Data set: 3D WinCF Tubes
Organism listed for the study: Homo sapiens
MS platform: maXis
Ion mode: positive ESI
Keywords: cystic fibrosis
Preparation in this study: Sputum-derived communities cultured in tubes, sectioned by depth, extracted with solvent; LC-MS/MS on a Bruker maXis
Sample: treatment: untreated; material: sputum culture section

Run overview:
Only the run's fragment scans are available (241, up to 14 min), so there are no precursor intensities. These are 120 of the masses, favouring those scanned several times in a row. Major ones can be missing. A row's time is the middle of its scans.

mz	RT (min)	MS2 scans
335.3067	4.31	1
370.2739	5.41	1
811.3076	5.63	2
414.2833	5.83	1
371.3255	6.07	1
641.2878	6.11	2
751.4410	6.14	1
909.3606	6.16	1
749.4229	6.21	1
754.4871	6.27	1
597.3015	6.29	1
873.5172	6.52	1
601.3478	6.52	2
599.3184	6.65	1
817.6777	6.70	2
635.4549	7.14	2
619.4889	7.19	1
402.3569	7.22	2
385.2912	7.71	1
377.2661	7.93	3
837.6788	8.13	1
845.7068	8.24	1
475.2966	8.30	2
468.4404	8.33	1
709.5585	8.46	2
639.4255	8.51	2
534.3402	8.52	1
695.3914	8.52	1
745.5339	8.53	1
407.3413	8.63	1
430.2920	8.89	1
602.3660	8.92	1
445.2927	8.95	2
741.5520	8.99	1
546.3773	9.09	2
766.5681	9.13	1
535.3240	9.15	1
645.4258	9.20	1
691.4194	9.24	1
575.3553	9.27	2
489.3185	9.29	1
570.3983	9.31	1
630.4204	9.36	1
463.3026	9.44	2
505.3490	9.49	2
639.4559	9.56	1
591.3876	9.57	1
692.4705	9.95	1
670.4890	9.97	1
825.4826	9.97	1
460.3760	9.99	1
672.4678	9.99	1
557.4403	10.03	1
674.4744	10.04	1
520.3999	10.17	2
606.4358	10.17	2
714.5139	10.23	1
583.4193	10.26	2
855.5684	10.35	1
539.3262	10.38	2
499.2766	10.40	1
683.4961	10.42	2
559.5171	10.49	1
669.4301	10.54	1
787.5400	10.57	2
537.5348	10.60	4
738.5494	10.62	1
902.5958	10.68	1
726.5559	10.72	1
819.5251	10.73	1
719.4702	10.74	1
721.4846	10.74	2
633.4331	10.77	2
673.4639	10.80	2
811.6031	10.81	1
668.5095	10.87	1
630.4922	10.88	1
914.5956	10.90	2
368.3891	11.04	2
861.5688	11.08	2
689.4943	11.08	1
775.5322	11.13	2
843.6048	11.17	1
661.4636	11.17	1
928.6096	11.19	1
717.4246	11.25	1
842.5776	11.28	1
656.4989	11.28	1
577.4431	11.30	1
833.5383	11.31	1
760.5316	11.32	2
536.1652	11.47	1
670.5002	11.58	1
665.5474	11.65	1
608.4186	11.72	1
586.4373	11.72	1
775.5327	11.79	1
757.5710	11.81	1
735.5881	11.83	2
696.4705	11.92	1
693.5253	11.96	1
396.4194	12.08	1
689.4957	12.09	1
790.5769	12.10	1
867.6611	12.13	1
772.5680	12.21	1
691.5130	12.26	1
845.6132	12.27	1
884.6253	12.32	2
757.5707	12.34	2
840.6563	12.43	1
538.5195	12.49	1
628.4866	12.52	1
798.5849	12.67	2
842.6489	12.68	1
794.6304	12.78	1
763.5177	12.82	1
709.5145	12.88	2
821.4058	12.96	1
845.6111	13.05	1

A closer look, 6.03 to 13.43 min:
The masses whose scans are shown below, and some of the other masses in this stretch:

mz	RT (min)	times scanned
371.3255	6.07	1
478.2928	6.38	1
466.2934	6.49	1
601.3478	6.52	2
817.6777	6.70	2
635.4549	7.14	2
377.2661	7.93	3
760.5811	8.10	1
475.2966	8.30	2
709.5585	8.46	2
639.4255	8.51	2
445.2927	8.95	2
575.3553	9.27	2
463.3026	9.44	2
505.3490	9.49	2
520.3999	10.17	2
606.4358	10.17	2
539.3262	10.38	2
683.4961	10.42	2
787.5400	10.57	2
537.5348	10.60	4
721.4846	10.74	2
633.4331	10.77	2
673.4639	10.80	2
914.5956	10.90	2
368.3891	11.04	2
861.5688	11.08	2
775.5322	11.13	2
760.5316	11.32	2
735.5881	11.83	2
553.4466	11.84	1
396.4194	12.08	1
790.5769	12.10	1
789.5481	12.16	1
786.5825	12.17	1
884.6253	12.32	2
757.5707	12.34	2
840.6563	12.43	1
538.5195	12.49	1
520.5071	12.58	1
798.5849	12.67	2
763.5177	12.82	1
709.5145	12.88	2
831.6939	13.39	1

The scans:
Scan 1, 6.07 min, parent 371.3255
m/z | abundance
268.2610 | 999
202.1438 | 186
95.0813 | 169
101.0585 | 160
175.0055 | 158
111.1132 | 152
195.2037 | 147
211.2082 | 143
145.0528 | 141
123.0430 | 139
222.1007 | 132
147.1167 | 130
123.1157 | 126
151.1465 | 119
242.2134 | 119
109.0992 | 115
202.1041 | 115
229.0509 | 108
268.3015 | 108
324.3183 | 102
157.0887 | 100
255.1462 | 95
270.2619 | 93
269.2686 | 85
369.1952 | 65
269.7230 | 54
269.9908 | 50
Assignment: Composition C21H43N2O3+; not identified further.
Peaks: 101.0585 C5H9O2+ | 123.0430 C7H7O2+ | 123.1157 C9H15+ | 147.1167 C11H15+ | 151.1465 C11H19+ | 202.1438 C10H20NO3+ | 268.2610 C17H34NO+

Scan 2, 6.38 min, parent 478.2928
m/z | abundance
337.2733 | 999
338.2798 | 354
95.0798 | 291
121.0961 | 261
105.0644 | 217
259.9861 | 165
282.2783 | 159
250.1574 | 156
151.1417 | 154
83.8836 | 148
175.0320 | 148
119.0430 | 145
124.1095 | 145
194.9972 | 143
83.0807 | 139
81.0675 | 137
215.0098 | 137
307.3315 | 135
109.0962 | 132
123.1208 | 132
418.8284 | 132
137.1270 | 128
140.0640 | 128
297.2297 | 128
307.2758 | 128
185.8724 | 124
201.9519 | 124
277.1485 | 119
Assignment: lysophosphatidylethanolamine; LPE 18:2; C23H44NO7P; [M+H]+.
Peaks: 215.0098 C8H8O5P+ | 282.2783 C18H36NO+ | 337.2733 C21H37O3+ | 338.2798 C17H41NO3P+

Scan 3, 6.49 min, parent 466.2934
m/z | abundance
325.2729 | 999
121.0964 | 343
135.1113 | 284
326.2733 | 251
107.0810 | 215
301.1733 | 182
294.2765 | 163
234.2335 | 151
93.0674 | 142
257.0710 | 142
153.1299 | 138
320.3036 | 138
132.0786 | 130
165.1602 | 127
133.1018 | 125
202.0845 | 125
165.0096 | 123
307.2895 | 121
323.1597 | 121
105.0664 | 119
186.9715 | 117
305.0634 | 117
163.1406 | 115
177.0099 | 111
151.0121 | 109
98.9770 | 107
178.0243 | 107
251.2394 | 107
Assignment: Level 3: LPE 17:1 | C22H44NO7P | [M+H]+.
Peaks: 133.1018 C10H13+ | 178.0243 C5H9NO4P+ | 294.2765 C19H36NO+ | 323.1597 C14H28O6P+ | 325.2729 C20H37O3+

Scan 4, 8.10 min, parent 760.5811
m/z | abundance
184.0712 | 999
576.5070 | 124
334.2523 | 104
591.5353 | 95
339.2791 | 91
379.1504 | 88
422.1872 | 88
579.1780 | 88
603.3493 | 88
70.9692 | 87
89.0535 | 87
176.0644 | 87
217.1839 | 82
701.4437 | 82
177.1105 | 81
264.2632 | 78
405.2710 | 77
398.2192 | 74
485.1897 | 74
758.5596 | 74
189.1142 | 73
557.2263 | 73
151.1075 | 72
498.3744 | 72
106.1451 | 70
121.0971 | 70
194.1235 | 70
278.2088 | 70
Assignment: PC 34:1, C42H82NO8P, [M+H]+; phosphatidylcholine by its class-specific fragments.
Peaks: 278.2088 C17H28NO2+

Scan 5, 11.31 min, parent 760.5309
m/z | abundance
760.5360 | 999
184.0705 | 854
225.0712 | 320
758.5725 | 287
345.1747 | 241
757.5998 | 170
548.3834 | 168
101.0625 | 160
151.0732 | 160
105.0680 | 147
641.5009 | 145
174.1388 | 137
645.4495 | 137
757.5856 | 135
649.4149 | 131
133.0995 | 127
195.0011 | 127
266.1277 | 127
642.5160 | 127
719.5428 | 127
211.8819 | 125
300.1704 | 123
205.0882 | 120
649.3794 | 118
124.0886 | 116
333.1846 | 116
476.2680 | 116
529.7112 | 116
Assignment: ether phosphatidylcholine; PC O-36:8; C44H74NO7P; [M+H]+.
Peaks: 133.0995 C10H13+ | 300.1704 C15H27NO3P+ | 333.1846 C23H25O2+ | 548.3834 C32H55NO4P+ | 641.5009 C41H70O3P+ | 649.4149 C37H62O7P+

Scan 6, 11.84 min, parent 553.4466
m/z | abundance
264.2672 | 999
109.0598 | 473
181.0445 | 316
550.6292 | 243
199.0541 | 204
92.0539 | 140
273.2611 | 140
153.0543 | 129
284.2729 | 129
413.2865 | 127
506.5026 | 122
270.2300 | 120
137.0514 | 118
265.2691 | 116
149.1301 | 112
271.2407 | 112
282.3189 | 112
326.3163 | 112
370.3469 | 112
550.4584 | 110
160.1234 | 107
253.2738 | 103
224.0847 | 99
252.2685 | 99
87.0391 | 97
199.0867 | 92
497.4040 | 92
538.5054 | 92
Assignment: Ion formula probably C33H61O6+. This scan alone may not settle the call. Much of the strong signal is not assigned to this ion.

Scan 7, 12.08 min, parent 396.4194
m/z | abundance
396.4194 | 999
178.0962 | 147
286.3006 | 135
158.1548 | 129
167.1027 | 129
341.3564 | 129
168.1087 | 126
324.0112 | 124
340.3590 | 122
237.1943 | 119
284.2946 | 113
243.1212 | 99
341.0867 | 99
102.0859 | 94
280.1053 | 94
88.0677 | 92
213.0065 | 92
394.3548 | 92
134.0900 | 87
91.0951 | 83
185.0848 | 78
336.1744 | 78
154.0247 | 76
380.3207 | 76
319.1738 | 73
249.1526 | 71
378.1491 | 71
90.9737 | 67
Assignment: Ion formula probably C26H54NO+. This scan alone may not settle the call.

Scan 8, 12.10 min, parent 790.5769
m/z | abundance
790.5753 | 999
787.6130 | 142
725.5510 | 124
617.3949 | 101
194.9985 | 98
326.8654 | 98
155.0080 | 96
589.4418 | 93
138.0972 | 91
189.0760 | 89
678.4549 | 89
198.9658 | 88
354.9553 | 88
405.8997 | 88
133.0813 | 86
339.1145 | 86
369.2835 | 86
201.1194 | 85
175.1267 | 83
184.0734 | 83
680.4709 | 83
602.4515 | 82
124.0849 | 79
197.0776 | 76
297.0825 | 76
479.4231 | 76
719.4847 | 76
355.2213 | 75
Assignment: Level 3: PC O-38:7 | C46H80NO7P | [M+H]+.
Peaks: 355.2213 C16H36O6P+ | 602.4515 C33H65NO6P+ | 617.3949 C36H58O6P+ | 725.5510 C42H78O7P+ (loss of C4H3N) | 790.5753 precursor

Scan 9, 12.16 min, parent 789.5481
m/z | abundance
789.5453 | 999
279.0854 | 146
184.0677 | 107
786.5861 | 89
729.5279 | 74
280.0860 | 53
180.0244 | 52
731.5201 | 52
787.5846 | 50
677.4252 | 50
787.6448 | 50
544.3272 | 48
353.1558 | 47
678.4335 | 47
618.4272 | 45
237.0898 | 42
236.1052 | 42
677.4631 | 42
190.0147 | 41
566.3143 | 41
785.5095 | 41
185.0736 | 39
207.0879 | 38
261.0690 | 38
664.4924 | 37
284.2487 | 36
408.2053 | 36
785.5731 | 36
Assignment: Ion formula probably C46H78O8P+. This ion alone may not settle the call.

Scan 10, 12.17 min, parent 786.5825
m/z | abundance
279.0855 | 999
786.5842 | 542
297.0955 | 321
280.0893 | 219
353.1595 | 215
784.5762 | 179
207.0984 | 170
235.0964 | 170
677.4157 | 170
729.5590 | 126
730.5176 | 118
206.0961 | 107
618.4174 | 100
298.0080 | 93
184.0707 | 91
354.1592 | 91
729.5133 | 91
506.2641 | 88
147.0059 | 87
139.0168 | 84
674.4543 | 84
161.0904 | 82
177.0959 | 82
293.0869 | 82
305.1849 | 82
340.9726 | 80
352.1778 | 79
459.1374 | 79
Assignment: Precursor loses C4H8 to 730.5176. Fragments with one fitting formula: 161.0904 C6H13N2O3+. No formula scored well. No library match.

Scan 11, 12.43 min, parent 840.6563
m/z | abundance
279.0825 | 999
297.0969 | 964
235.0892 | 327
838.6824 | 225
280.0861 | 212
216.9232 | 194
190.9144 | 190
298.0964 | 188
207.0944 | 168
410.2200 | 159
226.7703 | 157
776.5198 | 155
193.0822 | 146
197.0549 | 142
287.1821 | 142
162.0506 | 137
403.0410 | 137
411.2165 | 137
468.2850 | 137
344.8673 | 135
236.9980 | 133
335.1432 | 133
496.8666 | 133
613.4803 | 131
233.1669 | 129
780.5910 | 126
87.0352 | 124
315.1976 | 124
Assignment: Ion formula probably C48H90NO10+. This scan alone may not settle the call.

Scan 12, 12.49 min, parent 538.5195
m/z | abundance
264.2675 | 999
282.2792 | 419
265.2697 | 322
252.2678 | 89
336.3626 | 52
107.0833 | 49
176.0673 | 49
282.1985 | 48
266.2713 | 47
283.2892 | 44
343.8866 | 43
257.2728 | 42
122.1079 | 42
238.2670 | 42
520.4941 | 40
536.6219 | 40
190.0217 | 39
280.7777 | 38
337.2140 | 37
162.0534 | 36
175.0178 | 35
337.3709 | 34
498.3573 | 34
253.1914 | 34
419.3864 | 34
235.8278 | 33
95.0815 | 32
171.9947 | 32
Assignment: ceramide; Cer 18:1;O2/16:0; C34H67NO3; [M+H]+. Double-bond positions are not determined.
Peaks: 252.2678 C17H34N+ | 264.2675 C18H34N+ | 282.2792 C18H36NO+ | 336.3626 C23H46N+

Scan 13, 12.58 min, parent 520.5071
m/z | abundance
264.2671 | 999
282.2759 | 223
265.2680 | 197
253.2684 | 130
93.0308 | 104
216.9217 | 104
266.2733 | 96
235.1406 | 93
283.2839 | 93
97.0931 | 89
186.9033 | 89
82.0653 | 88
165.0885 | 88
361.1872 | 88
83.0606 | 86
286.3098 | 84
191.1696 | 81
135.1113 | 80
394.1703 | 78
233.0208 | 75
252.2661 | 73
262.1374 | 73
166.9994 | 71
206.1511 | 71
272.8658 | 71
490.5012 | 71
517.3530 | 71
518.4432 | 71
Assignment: ceramide; Cer 18:1;O2/16:0; C34H67NO3; [M+H-H2O]+. Double-bond positions are not determined.
Peaks: 82.0653 C5H8N+ | 252.2661 C17H34N+ | 264.2671 C18H34N+ | 282.2759 C18H36NO+ | 286.3098 C18H40NO+

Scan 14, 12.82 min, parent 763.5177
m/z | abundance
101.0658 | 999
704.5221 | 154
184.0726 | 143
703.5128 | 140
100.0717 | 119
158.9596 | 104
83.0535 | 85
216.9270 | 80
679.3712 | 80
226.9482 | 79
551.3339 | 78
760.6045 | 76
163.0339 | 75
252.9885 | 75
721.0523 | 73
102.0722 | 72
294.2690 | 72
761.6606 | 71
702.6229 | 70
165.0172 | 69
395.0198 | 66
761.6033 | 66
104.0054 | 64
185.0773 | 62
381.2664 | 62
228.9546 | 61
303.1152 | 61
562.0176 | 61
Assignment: Ion formula probably C42H77NaO8P+. This ion alone may not settle the call. Much of the strong signal is not assigned to this ion.

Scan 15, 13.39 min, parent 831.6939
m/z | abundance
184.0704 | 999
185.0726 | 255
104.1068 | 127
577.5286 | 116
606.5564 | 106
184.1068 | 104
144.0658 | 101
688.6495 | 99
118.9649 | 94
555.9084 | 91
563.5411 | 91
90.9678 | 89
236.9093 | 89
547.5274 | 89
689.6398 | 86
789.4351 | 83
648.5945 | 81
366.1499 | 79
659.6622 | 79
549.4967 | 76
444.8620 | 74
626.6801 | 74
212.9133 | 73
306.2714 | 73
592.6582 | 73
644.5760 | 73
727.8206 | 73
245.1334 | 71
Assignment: Ion formula probably C47H96N2O7P+.

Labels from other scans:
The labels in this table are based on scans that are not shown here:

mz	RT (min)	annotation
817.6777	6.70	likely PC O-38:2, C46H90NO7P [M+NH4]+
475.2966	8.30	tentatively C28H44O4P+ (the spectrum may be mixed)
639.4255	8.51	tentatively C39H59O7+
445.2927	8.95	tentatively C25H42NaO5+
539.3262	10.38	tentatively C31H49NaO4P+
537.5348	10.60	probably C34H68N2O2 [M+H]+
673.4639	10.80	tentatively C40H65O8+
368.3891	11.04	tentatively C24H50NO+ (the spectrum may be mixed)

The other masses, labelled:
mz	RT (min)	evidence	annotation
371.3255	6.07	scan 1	C21H43N2O3+
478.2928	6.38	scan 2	LPE 18:2, C23H44NO7P [M+H]+
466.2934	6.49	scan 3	LPE 17:1, C22H44NO7P [M+H]+
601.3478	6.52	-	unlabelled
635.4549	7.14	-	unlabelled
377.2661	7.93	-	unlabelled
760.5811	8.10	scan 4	PC 34:1, C42H82NO8P [M+H]+
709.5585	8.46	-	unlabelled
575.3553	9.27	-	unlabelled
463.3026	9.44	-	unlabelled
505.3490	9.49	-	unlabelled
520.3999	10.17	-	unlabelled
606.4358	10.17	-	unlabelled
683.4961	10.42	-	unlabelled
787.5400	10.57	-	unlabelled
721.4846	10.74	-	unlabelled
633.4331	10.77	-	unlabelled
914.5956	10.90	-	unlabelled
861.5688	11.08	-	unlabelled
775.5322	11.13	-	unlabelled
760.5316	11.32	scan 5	PC O-36:8, C44H74NO7P [M+H]+
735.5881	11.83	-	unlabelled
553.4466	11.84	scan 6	tentatively C33H61O6+ (the spectrum may be mixed)
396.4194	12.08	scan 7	tentatively C26H54NO+
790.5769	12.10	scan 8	PC O-38:7, C46H80NO7P [M+H]+
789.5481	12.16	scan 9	tentatively C46H78O8P+
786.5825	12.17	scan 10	unlabelled
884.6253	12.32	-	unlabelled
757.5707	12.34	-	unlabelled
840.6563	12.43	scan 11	tentatively C48H90NO10+
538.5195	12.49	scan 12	Cer 18:1;O2/16:0, C34H67NO3 [M+H]+
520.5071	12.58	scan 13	Cer 18:1;O2/16:0, C34H67NO3 [M+H-H2O]+
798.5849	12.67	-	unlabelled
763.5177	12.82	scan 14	tentatively C42H77NaO8P+ (the spectrum may be mixed)
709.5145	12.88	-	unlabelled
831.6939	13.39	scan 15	tentatively C47H96N2O7P+